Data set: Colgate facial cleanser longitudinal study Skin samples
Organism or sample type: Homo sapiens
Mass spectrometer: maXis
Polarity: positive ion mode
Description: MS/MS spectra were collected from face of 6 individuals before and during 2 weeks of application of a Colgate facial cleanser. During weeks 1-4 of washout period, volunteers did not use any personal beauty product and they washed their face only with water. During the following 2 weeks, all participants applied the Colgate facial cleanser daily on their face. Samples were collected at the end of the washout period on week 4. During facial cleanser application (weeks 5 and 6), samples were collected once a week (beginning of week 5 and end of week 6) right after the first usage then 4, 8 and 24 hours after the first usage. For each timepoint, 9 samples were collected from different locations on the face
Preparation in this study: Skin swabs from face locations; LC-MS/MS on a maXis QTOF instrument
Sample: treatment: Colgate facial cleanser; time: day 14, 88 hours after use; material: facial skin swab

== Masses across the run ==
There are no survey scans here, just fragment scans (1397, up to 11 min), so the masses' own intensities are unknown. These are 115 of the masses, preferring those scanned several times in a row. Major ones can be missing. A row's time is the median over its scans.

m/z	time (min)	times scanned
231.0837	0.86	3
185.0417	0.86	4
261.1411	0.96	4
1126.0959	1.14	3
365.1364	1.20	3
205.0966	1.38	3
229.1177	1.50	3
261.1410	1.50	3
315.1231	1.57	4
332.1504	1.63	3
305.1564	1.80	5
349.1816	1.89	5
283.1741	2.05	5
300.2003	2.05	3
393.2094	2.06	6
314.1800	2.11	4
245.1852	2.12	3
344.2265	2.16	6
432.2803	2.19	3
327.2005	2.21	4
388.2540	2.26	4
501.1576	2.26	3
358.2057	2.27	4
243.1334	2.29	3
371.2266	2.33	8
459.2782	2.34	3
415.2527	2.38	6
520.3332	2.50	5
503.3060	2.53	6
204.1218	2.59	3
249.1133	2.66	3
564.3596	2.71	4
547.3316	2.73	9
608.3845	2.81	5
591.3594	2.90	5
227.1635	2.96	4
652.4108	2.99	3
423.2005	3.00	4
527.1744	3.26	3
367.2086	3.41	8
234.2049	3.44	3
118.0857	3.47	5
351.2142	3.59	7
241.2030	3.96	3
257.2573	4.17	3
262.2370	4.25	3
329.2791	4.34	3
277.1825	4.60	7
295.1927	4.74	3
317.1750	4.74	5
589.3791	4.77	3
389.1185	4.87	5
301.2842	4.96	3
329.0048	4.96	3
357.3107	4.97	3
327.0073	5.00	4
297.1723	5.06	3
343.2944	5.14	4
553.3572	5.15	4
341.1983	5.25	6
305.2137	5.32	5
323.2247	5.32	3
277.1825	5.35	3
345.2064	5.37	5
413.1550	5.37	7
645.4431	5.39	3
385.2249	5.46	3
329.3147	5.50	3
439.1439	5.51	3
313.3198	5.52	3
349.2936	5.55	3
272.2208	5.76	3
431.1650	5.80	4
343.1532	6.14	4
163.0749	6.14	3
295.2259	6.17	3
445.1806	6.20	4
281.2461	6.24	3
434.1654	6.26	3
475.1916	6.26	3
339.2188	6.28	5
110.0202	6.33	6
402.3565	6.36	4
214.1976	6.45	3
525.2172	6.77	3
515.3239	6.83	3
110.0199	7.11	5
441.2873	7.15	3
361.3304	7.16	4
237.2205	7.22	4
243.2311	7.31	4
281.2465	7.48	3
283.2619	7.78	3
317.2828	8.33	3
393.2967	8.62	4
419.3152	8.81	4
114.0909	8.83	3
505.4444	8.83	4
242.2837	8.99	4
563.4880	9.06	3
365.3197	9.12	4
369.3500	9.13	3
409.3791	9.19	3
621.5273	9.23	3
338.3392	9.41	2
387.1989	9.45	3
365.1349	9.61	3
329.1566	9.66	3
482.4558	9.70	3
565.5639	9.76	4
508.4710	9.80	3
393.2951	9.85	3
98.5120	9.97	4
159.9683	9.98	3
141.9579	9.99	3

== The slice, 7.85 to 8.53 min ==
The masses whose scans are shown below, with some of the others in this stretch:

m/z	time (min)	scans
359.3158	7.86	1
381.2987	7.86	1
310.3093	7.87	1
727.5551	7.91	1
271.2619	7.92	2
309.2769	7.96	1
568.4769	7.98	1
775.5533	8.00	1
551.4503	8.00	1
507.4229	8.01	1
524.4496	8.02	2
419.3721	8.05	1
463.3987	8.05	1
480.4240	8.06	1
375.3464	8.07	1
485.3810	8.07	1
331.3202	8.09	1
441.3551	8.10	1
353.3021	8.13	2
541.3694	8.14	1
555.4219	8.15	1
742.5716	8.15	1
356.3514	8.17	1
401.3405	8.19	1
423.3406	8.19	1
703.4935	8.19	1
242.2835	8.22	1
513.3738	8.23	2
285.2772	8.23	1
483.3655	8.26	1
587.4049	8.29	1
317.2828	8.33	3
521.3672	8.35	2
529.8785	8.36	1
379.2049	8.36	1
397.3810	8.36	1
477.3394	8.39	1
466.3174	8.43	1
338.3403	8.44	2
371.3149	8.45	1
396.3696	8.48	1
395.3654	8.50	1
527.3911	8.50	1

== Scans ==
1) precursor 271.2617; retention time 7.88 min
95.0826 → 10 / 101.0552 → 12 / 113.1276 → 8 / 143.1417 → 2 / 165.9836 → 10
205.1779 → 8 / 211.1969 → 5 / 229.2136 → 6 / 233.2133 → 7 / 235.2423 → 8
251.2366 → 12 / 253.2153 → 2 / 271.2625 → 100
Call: Likely formula C17H34O2 ([M+H]+, ion C17H35O2+).

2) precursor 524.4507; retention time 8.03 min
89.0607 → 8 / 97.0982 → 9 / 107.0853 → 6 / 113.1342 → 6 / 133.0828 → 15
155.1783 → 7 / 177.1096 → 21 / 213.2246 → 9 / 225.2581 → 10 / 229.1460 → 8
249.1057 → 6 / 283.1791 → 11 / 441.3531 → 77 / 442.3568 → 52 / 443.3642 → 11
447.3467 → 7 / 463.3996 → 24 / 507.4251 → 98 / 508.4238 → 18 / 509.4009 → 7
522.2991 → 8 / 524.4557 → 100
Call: Tentative composition C28H62NO7+.

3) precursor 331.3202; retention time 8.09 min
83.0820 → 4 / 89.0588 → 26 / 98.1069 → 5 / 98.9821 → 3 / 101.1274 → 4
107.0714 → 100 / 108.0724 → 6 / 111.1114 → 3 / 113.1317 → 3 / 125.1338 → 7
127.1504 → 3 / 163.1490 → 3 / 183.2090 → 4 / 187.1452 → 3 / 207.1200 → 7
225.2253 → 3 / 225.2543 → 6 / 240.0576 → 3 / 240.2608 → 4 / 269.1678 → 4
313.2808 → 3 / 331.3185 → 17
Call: Tentative composition C20H43O3+. A better scan would help confirm this. (p = 0.81).
Structure candidates for C20H42O3 [M+H]+, most likely first: 2-(2-hexadecoxyethoxy)ethanol, CCCCCCCCCCCCCCCCOCCOCCO (0.10) | 1-O-hexadecyl-2-O-methyl-glycerol, CCCCCCCCCCCCCCCCOCC(CO)OC (0.04) | 2-(2-hexadecan-6-yloxyethoxy)ethanol, CCCCCCCCCCC(CCCCC)OCCOCCO (0.03) | none of these (0.83)
Fragment ions: 331.3185 = precursor | 107.0714 = C4H11O3+

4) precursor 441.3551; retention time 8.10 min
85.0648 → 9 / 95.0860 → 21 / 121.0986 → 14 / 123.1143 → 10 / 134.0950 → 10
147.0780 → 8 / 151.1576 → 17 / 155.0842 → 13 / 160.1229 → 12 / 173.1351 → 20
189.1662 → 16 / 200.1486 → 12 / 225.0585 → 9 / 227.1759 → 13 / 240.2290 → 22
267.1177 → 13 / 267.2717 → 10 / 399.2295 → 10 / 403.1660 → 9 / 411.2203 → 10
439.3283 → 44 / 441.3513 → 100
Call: Tentative composition C24H50NaO5+. Another ion of the same compound would help confirm this.

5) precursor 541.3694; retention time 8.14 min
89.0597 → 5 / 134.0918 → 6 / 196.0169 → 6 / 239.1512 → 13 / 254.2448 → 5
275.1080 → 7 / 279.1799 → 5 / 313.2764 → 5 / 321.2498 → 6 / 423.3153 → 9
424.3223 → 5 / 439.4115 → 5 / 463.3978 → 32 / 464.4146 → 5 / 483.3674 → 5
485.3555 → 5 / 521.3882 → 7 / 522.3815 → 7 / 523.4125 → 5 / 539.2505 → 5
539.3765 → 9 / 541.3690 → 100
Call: Composition C28H54NaO8+; not identified further. A better scan would help confirm this.

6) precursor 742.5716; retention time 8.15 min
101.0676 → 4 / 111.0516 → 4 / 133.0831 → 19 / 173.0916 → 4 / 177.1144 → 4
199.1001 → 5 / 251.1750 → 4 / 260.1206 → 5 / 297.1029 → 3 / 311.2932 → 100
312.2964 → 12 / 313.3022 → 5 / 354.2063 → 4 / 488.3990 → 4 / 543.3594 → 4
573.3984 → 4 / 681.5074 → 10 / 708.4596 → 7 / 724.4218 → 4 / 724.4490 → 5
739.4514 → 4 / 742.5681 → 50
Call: [M+NH4]+ of C38H76O12; a weak lead is CCCCCCCCCCCCCCCCCC(=O)OCCOCCOCCOCCOCCOCCOCCOCCOCCOCCO or something close to it. (p = 0.56). Class: Fatty Acyls. A better scan would help confirm this.
Fragment ions: 742.5681 = precursor | 354.2063 = C22H28NO3+ | 311.2932 = C20H39O2+

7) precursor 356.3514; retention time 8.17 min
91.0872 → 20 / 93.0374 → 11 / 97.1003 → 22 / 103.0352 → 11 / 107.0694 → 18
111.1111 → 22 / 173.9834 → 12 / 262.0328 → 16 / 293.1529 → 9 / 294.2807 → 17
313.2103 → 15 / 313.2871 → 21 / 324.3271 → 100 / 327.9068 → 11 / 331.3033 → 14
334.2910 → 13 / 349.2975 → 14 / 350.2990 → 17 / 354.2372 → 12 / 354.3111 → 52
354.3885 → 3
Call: Tentative composition C22H46NO2+.

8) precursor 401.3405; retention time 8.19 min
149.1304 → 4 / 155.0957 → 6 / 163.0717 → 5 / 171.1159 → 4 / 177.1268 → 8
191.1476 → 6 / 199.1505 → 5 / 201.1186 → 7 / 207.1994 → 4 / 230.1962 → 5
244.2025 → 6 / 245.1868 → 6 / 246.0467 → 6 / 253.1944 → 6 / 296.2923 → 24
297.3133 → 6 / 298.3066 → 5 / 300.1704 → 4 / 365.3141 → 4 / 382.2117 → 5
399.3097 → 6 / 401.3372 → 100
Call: Tentative composition C27H45O2+.

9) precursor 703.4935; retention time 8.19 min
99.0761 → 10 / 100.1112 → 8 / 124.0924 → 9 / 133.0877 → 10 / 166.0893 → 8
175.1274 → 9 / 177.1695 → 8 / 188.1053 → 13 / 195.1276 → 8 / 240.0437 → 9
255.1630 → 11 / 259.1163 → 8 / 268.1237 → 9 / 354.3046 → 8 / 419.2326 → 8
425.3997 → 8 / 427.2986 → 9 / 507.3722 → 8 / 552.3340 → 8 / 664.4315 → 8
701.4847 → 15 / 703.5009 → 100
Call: Tentative composition C36H72NaO11+. Another ion of the same compound would help confirm this.

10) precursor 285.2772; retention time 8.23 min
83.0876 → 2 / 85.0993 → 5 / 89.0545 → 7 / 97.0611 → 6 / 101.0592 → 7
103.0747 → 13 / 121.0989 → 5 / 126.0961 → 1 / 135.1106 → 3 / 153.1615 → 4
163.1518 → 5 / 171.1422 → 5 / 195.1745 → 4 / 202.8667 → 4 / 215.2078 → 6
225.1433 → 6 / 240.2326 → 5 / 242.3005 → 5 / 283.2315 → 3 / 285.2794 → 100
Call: Likely formula C18H36O2 ([M+H]+, ion C18H37O2+).

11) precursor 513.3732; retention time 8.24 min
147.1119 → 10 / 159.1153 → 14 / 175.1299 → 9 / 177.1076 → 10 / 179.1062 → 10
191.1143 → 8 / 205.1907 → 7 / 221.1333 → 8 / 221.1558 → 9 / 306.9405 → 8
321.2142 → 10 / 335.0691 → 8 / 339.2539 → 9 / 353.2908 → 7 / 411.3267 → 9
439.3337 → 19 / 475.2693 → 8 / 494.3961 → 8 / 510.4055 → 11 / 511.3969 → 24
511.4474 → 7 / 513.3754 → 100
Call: Fragments with one fitting formula: 147.1119 C6H15N2O2+. No formula scored well. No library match.

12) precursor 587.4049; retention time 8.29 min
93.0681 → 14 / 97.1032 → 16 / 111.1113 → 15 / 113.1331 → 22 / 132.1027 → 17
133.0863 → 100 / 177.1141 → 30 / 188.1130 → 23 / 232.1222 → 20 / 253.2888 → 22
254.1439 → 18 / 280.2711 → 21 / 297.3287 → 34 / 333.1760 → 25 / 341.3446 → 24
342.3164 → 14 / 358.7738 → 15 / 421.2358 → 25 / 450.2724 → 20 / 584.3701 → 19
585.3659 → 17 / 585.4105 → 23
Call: Fragments with one fitting formula: 132.1027 C6H14NO2+, 113.1331 C8H17+. No formula scored well. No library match.

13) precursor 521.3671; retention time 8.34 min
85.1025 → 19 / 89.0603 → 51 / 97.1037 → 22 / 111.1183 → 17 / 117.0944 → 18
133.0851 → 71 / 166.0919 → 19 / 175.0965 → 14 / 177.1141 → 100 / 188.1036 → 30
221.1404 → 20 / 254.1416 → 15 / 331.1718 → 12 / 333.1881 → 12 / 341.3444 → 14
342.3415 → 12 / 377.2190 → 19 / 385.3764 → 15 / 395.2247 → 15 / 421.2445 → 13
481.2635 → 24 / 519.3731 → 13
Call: Tentative composition C27H53O9+.

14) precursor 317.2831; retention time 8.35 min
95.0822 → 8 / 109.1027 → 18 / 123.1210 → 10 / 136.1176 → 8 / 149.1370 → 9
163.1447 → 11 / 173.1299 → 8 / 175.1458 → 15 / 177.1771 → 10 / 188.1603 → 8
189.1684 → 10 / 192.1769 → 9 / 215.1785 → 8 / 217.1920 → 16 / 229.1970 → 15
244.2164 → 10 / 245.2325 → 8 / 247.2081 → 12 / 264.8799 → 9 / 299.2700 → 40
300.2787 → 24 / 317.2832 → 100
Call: Composition C22H37O+; not identified further. A better scan would help confirm this.

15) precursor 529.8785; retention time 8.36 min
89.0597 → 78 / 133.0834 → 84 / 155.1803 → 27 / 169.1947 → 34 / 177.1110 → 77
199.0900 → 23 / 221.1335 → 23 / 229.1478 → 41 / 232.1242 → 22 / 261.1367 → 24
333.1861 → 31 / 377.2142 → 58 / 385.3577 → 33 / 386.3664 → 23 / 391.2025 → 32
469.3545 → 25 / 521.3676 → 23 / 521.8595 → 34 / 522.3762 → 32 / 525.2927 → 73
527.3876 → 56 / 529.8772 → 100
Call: Fragments with one fitting formula: 169.1947 C12H25+, 155.1803 C11H23+, 89.0597 C4H9O2+. No formula scored well. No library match.

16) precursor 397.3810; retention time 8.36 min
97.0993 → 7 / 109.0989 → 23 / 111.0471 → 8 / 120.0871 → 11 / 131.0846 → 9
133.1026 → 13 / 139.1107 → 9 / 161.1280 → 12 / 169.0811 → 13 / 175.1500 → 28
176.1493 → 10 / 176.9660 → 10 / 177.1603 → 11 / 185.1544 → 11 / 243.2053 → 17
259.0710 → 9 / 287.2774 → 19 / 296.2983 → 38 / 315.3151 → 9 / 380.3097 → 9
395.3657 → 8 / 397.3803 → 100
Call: Tentative composition C29H49+. A better scan would help confirm this. Some main peaks are unassigned, so the spectrum may be mixed.

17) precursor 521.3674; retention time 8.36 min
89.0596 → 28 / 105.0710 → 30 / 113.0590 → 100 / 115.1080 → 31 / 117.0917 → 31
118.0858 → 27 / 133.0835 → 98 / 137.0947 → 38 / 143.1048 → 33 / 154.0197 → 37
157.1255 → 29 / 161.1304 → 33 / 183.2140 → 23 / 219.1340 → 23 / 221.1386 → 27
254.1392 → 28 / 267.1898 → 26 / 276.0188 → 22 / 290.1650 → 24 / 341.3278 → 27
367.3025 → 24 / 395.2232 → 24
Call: Fragments with one fitting formula: 118.0858 C5H12NO2+, 117.0917 C6H13O2+, 105.0710 C8H9+, 89.0596 C4H9O2+. No formula scored well. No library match.

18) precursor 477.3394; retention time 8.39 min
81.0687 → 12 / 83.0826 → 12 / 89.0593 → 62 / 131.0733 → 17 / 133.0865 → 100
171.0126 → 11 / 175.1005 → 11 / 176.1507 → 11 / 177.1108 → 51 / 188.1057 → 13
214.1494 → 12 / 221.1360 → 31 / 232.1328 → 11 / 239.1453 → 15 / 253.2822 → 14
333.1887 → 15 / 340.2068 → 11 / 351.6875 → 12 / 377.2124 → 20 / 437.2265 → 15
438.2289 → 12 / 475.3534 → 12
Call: Tentative composition C25H49O8+. (p = 0.54).
Fragment ions: 333.1887 = C16H29O7+ (C9H20O lost) | 177.1108 = C8H17O4+ | 133.0865 = C6H13O3+ | 89.0593 = C4H9O2+ | 81.0687 = C6H9+

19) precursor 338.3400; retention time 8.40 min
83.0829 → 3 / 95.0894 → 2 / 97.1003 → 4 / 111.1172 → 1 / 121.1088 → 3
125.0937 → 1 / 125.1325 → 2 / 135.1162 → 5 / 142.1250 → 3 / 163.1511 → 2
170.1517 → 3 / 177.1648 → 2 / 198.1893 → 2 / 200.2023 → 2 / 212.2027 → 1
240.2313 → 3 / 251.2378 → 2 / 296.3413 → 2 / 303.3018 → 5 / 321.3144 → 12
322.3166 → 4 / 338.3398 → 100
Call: Probably FA 22:1 amide, C22H43NO, as [M+H]+. (p = 0.75).
Fragment ions: 338.3398 = precursor | 321.3144 = C22H41O+ (NH3 lost) | 303.3018 = C22H39+ (H2O + NH3 lost) | 251.2378 = C17H31O+ (C5H13N lost) | 240.2313 = C15H30NO+ (C7H14 lost) | 177.1648 = C13H21+ | 135.1162 = C10H15+ | 125.1325 = C9H17+ | 111.1172 = C8H15+ | 97.1003 = C7H13+

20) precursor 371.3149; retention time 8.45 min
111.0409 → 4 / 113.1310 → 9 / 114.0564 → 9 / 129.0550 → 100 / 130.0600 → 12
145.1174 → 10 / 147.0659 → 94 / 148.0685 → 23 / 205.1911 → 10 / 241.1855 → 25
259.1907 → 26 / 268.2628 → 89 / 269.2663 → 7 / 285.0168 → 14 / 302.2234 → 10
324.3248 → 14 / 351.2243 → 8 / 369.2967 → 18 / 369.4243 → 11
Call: Composition C22H43O4+; not identified further.

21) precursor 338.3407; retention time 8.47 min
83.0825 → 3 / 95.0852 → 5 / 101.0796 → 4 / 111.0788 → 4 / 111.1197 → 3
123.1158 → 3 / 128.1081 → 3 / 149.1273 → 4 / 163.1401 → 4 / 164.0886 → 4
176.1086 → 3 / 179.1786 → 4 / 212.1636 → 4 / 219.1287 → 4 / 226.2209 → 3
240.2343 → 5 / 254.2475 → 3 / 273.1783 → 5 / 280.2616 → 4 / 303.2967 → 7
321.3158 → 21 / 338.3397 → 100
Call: Likely formula C22H43NO ([M+H]+, ion C22H44NO+).

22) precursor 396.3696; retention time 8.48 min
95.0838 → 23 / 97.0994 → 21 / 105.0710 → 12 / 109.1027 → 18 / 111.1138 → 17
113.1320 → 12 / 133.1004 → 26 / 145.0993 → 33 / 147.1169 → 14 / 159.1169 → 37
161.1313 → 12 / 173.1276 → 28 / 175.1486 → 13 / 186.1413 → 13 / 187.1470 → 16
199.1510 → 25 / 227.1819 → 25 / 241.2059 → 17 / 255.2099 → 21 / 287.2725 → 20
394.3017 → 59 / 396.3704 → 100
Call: Tentative composition C29H47+. What was isolated is the M+1 isotope of that ion.

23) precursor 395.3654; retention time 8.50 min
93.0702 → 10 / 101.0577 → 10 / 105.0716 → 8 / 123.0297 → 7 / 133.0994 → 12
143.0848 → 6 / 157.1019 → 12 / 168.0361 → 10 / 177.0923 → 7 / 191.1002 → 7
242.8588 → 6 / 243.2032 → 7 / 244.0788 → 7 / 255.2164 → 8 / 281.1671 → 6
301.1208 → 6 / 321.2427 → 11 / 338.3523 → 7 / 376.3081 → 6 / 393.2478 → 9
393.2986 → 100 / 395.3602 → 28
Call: Composition C29H47+; not identified further. A better scan would help confirm this. Some main peaks are unassigned, so the spectrum may be mixed.

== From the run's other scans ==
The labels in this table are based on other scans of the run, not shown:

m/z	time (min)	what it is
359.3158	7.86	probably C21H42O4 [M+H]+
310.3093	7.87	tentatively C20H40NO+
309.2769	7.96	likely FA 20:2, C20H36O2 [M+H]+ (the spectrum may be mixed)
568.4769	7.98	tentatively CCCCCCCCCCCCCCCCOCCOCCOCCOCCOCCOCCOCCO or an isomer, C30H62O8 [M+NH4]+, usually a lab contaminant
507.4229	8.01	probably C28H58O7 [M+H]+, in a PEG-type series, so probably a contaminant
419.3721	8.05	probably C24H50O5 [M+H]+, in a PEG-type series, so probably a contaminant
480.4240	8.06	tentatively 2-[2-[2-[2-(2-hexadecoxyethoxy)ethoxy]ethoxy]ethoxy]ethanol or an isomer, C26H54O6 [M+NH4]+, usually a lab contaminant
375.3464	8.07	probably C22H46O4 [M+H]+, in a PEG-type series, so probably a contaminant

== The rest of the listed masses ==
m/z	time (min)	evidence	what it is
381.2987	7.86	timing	probably [M+Na]+ of the molecule that gives 359.3158 (C21H42O4)
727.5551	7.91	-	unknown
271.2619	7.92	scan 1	probably C17H34O2 [M+H]+
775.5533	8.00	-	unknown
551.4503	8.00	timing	probably [M+H]+ of the molecule that gives 568.4769 (tentatively CCCCCCCCCCCCCCCCOCCOCCOCCOCCOCCOCCOCCO or an isomer), usually a lab contaminant
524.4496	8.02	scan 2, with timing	probably [M+NH4]+ of the molecule that gives 507.4229 (C28H58O7), in a PEG-type series, so probably a contaminant
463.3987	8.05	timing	probably [M+H]+ of the molecule that gives 480.4240 (C26H54O6), usually a lab contaminant
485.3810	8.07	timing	probably [M+Na]+ of the molecule that gives 480.4240 (C26H54O6), usually a lab contaminant
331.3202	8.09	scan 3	tentatively C20H43O3+, in a PEG-type series, so probably a contaminant
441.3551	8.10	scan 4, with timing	probably [M+Na]+ of the molecule that gives 419.3721 (C24H50O5), in a PEG-type series, so probably a contaminant
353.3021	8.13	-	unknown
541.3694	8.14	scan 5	probably C28H54NaO8+
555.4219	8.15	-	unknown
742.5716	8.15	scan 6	tentatively CCCCCCCCCCCCCCCCCC(=O)OCCOCCOCCOCCOCCOCCOCCOCCOCCOCCO or an isomer, C38H76O12 [M+NH4]+, usually a lab contaminant
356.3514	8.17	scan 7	tentatively C22H46NO2+
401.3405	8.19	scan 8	tentatively C27H45O2+
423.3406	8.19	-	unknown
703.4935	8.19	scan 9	tentatively C36H72NaO11+
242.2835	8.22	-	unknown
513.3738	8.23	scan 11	unknown
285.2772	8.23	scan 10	probably C18H36O2 [M+H]+
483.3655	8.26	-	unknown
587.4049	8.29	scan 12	unknown
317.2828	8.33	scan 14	probably C22H37O+
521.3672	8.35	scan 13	tentatively C27H53O9+
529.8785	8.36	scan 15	unknown
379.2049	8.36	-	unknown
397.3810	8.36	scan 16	tentatively C29H49+ (the spectrum may be mixed)
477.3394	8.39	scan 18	tentatively C25H49O8+
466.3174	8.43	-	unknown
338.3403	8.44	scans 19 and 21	likely FA 22:1 amide, C22H43NO [M+H]+, usually a lab contaminant
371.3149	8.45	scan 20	probably C22H43O4+
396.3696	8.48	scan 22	perhaps an isotope peak of C29H47+
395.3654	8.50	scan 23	probably C29H47+ (the spectrum may be mixed)
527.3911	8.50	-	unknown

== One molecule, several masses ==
- At 7.86 min, 2 masses probably come from one molecule, C21H42O4: 359.3158 [M+H]+ and 381.2987 [M+Na]+.
- At 7.98 min, 2 masses probably come from one molecule, tentatively CCCCCCCCCCCCCCCCOCCOCCOCCOCCOCCOCCOCCO or an isomer (C30H62O8), usually a lab contaminant: 568.4769 [M+NH4]+ and 551.4503 [M+H]+.
- At 8.01 min, 2 masses probably come from one molecule, C28H58O7, in a PEG-type series, so probably a contaminant: 507.4229 [M+H]+ and 524.4496 [M+NH4]+.
- At 8.05 min, 2 masses probably come from one molecule, C24H50O5, in a PEG-type series, so probably a contaminant: 419.3721 [M+H]+ and 441.3551 [M+Na]+.
- At 8.06 min, 3 masses probably come from one molecule, tentatively 2-[2-[2-[2-(2-hexadecoxyethoxy)ethoxy]ethoxy]ethoxy]ethanol or an isomer (C26H54O6), usually a lab contaminant: 480.4240 [M+NH4]+, 463.3987 [M+H]+ and 485.3810 [M+Na]+.